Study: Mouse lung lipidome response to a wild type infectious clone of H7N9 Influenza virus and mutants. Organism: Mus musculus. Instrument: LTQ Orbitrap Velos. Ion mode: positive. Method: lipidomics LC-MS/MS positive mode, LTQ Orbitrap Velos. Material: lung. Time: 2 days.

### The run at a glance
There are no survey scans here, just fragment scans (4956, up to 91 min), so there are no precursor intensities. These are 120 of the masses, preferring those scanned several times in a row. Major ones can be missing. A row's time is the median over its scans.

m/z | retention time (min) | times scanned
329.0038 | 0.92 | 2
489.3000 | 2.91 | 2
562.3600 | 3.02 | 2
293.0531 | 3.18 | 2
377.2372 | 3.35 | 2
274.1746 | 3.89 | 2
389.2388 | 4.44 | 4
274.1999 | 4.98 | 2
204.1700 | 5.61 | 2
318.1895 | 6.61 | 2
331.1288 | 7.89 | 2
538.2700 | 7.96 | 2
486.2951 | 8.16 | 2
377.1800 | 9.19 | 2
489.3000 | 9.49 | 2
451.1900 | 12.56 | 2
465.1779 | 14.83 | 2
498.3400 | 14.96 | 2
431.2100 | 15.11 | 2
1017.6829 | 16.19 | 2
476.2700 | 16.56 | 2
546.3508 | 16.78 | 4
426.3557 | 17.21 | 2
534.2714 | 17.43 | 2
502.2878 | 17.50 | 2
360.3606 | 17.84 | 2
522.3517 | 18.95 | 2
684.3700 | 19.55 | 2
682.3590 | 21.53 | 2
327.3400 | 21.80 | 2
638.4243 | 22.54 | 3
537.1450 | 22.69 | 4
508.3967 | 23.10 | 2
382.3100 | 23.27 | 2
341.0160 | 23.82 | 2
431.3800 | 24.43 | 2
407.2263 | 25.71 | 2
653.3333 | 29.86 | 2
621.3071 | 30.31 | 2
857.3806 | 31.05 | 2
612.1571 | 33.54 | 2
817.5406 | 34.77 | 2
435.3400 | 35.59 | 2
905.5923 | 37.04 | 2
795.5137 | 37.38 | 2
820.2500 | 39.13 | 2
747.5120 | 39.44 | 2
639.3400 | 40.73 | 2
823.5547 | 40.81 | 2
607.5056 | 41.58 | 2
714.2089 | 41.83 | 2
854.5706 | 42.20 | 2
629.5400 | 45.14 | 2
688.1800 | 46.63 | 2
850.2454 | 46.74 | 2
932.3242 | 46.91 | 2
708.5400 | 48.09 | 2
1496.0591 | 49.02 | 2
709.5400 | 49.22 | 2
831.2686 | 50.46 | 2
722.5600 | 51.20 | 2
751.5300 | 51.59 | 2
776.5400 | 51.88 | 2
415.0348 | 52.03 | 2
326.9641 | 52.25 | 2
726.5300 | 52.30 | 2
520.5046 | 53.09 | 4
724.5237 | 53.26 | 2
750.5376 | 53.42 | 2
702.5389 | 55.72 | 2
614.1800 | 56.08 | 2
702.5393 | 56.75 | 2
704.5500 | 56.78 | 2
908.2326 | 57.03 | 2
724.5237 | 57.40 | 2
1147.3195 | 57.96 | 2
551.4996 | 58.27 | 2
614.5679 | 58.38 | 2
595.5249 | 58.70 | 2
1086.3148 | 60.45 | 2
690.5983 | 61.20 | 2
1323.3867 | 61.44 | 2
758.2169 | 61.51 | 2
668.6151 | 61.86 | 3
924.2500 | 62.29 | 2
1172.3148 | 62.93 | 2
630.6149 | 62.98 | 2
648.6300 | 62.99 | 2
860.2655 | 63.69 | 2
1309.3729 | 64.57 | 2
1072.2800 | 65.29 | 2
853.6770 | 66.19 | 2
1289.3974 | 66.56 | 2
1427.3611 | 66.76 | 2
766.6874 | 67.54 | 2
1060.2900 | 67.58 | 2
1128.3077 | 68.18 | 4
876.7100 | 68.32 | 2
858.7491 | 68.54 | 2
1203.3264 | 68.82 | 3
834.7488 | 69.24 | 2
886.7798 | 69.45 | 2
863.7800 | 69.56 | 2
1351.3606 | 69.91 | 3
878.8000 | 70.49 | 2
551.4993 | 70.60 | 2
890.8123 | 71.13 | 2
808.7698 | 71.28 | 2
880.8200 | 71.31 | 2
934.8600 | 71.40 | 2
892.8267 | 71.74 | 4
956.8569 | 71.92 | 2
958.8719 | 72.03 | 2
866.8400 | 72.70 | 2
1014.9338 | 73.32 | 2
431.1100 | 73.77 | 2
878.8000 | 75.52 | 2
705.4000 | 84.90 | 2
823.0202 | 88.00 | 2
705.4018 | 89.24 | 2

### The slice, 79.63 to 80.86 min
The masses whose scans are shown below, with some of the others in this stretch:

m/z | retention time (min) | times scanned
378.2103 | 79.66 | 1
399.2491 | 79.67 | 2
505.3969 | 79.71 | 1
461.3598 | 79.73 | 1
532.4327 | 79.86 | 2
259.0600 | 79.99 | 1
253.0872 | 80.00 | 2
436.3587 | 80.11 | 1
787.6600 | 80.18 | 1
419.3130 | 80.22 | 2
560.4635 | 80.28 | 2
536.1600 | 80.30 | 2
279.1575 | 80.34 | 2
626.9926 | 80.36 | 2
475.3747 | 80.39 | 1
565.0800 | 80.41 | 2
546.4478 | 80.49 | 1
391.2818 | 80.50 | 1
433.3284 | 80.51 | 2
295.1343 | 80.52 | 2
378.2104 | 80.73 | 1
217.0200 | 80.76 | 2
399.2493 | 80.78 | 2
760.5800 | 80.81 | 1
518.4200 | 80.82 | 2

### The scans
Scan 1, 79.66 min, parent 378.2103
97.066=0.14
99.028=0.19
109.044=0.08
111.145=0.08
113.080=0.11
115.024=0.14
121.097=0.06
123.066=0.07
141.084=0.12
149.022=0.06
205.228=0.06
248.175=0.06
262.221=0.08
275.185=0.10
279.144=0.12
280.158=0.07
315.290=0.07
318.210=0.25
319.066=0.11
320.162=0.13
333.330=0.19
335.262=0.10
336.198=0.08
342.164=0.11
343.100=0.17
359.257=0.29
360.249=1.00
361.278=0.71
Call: Small ions: 123.066 C5H7N4+, 121.097 C4H13N2O2+.

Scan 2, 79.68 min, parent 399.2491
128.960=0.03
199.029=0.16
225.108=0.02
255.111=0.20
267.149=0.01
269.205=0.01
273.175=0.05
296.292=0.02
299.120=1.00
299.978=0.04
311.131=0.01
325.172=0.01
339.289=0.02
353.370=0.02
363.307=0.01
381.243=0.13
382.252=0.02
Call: Composition C18H40O7P+; not identified further. This scan alone may not settle the call. Much of the strong signal is not assigned to this ion.

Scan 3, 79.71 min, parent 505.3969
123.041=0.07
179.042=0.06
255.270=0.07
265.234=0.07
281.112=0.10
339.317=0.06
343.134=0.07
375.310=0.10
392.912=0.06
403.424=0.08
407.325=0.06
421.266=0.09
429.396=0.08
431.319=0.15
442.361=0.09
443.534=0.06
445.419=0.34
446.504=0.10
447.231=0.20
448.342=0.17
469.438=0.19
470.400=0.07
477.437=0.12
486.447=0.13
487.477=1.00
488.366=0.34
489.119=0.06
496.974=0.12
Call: Ion formula probably C30H53N2O4+. This scan alone may not settle the call.

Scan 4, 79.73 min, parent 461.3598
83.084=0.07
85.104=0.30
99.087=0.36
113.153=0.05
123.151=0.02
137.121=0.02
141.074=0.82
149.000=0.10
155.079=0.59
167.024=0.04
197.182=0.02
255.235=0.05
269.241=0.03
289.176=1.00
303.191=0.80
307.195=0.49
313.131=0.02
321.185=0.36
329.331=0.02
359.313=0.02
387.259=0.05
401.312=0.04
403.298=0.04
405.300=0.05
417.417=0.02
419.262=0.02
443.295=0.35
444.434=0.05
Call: Composition C29H49O4+; not identified further. This scan alone may not settle the call. Much of the strong signal is not assigned to this ion.

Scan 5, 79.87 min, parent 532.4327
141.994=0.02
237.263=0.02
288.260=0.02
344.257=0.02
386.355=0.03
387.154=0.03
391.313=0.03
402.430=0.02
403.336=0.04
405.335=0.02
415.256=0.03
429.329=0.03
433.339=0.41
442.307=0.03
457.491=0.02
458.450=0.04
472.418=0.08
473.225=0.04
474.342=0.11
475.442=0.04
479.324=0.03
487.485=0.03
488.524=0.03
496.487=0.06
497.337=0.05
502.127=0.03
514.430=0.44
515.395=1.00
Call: Ion formula probably C33H58NO4+.

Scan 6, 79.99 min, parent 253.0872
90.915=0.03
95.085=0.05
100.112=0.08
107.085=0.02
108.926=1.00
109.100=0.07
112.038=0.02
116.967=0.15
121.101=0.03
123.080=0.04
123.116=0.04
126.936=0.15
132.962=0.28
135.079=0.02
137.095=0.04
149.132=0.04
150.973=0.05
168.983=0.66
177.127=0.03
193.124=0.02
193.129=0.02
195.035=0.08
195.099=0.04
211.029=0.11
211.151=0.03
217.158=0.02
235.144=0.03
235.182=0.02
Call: Small ions: 109.100 C8H13+.

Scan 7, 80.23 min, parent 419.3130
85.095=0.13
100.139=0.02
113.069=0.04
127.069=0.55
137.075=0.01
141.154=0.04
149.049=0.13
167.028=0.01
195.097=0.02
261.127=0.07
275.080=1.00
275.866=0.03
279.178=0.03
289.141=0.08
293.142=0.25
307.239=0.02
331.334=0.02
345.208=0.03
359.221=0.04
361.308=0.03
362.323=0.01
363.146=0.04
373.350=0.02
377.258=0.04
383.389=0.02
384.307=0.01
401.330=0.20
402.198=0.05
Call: Composition C26H43O4+; not identified further. This scan alone may not settle the call. Much of the strong signal is not assigned to this ion.

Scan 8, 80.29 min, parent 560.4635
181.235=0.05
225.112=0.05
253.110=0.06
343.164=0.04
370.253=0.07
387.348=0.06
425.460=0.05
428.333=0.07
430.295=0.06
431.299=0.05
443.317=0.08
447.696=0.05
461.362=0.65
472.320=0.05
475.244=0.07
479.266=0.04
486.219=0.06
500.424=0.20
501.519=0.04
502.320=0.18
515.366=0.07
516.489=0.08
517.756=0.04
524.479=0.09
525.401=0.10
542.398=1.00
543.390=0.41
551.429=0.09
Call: Ion formula probably C35H62NO4+. This scan alone may not settle the call.

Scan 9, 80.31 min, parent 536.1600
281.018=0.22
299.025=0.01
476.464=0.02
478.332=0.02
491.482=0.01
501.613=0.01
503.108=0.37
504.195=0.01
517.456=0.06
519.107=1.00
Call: Reads as siloxane background ion. This scan alone may not settle the call.

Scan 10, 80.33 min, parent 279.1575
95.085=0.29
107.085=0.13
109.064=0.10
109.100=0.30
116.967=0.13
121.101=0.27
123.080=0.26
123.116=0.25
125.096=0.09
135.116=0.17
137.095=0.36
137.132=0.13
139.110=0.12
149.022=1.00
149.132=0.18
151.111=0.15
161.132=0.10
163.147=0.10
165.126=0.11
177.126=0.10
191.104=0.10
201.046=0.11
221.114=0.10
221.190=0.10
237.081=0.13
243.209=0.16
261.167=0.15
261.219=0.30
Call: C16H23O4+; most likely C16H22O4 as [M+H]+. No structure assigned. Class: Benzene and substituted derivatives.
Fragment ions:
  95.085 C7H11+
  107.085 C8H11+
  109.064 C7H9O+
  109.100 C8H13+
  121.101 C9H13+
  123.080 C8H11O+
  123.116 C9H15+
  125.096 C8H13O+
  135.116 C10H15+
  137.095 C9H13O+
  137.132 C10H17+
  139.110 C9H15O+
  149.022 C8H5O3+
  149.132 C11H17+
  151.111 C10H15O+
  161.132 C12H17+
  163.147 C12H19+
  165.126 C11H17O+
  177.126 C12H17O+
Ranked candidates for C16H22O4 [M+H]+:
  Dibutyl phthalate, CCCCOC(=O)c1ccccc1C(=O)OCCCC, p=20%
  Diisobutyl phthalate, CC(C)COC(=O)c1ccccc1C(=O)OCC(C)C, p=10%
  MEHP, CCCCC(CC)COC(=O)c1ccccc1C(=O)O, p=7%
  Octyl hydrogen phthalate, CCCCCCCCOC(=O)c1ccccc1C(=O)O, p=6%
  other, p=57%

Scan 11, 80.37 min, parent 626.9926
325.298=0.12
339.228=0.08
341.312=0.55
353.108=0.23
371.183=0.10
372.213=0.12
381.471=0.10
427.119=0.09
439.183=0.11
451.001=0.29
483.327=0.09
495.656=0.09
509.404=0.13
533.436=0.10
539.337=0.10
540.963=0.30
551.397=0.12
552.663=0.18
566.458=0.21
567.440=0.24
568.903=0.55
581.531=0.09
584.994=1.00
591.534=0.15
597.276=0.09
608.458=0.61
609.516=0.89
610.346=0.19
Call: Reads as inorganic or metal-containing ion. This scan alone may not settle the call.

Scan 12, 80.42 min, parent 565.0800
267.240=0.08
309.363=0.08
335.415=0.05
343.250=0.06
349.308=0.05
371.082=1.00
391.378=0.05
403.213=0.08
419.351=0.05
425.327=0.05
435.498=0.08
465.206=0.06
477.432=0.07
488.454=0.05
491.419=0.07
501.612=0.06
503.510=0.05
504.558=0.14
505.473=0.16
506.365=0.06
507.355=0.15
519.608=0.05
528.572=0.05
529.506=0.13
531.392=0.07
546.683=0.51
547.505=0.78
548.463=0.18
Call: Tentatively dTDP-D-glucose, Cc1cn(C2CC(O)C(COP(=O)(O)OP(=O)(O)OC3OC(CO)C(O)C(O)C3O)O2)c(=O)[nH]c1=O or a related isomer (C16H26N2O16P2, [M+H]+).

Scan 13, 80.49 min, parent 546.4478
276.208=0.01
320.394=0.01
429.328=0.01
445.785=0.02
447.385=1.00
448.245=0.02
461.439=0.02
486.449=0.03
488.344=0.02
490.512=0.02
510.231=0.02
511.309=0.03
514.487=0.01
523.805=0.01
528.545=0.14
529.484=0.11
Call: Candidate ion formulas, none certain: C34H60NO4+, score 0.13.

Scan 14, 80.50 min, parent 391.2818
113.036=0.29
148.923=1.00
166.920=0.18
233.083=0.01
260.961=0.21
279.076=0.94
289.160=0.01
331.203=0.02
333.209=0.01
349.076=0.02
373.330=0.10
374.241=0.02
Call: Ion formula probably C24H39O4+. This scan alone may not settle the call. Much of the strong signal is not assigned to this ion.

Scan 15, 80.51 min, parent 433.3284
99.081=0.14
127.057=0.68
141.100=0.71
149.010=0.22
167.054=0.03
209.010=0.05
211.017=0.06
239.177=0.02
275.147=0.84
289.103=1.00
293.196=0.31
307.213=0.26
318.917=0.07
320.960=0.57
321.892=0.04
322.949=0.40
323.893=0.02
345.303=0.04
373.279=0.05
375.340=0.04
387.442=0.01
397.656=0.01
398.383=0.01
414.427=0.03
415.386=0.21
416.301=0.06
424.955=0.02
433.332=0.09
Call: Ion formula probably C27H45O4+. Another ion of the same compound would help confirm this. Much of the strong signal is not assigned to this ion.

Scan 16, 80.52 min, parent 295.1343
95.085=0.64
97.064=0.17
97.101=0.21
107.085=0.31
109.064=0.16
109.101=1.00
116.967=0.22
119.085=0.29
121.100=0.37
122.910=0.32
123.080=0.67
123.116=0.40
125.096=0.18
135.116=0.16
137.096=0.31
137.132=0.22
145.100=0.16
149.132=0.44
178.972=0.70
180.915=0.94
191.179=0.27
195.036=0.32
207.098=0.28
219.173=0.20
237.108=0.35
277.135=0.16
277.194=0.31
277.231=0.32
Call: Small ions: 149.132 C11H17+, 137.132 C10H17+, 137.096 C9H13O+, 135.116 C10H15+, 125.096 C8H13O+, 123.116 C9H15+, 123.080 C8H11O+, 121.100 C9H13+, 119.085 C9H11+, 109.101 C8H13+, 109.064 C7H9O+, 107.085 C8H11+, 97.101 C7H13+, 95.085 C7H11+.

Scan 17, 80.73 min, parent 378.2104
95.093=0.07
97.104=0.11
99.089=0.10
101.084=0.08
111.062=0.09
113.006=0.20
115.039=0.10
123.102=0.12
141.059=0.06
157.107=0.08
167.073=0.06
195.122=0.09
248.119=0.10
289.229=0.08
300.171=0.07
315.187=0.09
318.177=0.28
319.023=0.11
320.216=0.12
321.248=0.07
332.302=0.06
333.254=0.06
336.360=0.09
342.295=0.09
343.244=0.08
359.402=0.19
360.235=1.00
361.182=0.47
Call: Small ions: 157.107 C6H13N4O+, 115.039 C5H7O3+.

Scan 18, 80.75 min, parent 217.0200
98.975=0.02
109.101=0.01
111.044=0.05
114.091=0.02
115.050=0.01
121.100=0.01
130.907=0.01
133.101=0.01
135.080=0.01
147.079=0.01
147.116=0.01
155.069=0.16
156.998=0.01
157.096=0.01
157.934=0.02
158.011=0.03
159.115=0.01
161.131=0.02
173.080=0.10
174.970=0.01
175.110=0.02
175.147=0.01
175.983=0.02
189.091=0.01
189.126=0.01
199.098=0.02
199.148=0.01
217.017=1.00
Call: Unassigned.

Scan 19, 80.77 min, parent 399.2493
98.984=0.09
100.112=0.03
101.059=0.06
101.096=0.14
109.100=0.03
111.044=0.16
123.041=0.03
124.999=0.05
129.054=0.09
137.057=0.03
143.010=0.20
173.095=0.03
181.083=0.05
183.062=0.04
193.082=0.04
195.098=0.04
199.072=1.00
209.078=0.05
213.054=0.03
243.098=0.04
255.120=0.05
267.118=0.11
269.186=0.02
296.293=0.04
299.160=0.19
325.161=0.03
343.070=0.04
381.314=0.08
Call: Likely Tri(butoxyethyl)phosphate, CCCCOCCOP(=O)(OCCOCCCC)OCCOCCCC or a close isomer (C18H39O7P, [M+H]+). Class: Organic phosphoric acids and derivatives.
Fragment ions:
  98.984 H4O4P+
  101.059 C5H9O2+
  101.096 C6H13O+
  111.044 C6H7O2+
  124.999 C2H6O4P+
  129.054 C6H9O3+
  143.010 C2H8O5P+
  199.072 C6H16O5P+
  299.160 C12H28O6P+
Ranked candidates for C18H39O7P [M+H]+:
  Tri(butoxyethyl)phosphate, CCCCOCCOP(=O)(OCCOCCCC)OCCOCCCC, p=44%
  other, p=56%

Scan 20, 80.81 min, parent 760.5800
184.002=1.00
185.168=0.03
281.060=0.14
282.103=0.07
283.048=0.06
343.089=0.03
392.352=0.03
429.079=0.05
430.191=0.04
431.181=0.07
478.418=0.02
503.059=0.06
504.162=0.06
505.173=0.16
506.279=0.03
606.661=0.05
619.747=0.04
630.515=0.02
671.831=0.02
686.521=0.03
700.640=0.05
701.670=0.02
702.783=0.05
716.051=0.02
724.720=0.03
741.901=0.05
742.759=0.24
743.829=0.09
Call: Composition C42H83NO8P+; not identified further.

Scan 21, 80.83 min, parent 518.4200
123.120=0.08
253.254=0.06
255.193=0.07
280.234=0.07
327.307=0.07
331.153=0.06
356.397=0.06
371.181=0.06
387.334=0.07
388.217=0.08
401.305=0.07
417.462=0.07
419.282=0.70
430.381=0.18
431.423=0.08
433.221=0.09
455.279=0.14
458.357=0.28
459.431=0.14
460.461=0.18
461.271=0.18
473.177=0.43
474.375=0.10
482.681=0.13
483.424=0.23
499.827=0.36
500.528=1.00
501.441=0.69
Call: Ion formula probably C32H56NO4+. This scan alone may not settle the call. Much of the strong signal is not assigned to this ion.

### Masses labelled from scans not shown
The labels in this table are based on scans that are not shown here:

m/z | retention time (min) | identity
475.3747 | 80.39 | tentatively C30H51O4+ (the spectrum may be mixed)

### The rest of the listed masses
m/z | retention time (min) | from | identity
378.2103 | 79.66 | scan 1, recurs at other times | no label (perhaps background, or a peak's tail)
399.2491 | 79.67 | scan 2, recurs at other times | probably C18H40O7P+ (the spectrum may be mixed) (perhaps background, or a peak's tail)
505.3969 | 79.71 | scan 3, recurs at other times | tentatively C30H53N2O4+ (perhaps background, or a peak's tail)
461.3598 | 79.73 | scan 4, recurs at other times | probably C29H49O4+ (the spectrum may be mixed) (perhaps background, or a peak's tail)
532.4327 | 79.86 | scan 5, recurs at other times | tentatively C33H58NO4+ (perhaps background, or a peak's tail)
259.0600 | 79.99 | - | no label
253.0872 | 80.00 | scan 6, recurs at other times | no label (perhaps background, or a peak's tail)
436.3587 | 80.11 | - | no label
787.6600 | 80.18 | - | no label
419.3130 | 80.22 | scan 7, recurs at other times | probably C26H43O4+ (the spectrum may be mixed) (perhaps background, or a peak's tail)
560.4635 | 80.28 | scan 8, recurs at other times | tentatively C35H62NO4+ (perhaps background, or a peak's tail)
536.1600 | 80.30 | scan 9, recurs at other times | probably a siloxane background ion (perhaps background, or a peak's tail)
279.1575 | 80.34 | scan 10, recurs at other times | probably C16H22O4 [M+H]+ (perhaps background, or a peak's tail)
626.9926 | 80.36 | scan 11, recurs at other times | probably an inorganic or metal-containing ion (perhaps background, or a peak's tail)
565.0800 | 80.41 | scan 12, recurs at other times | tentatively dTDP-D-glucose or an isomer, C16H26N2O16P2 [M+H]+ (perhaps background, or a peak's tail)
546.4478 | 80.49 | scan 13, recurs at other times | no label (perhaps background, or a peak's tail)
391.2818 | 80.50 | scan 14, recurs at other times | tentatively C24H39O4+ (the spectrum may be mixed) (perhaps background, or a peak's tail)
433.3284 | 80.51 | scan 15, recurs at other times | tentatively C27H45O4+ (the spectrum may be mixed) (perhaps background, or a peak's tail)
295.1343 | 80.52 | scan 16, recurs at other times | no label (perhaps background, or a peak's tail)
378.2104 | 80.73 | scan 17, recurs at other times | no label (perhaps background, or a peak's tail)
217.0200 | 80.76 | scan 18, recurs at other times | no label (perhaps background, or a peak's tail)
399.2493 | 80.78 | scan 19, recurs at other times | likely Tri(butoxyethyl)phosphate or an isomer, C18H39O7P [M+H]+, usually a lab contaminant (perhaps background, or a peak's tail)
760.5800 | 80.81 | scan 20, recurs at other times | probably C42H83NO8P+ (perhaps background, or a peak's tail)
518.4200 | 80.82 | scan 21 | tentatively C32H56NO4+ (the spectrum may be mixed)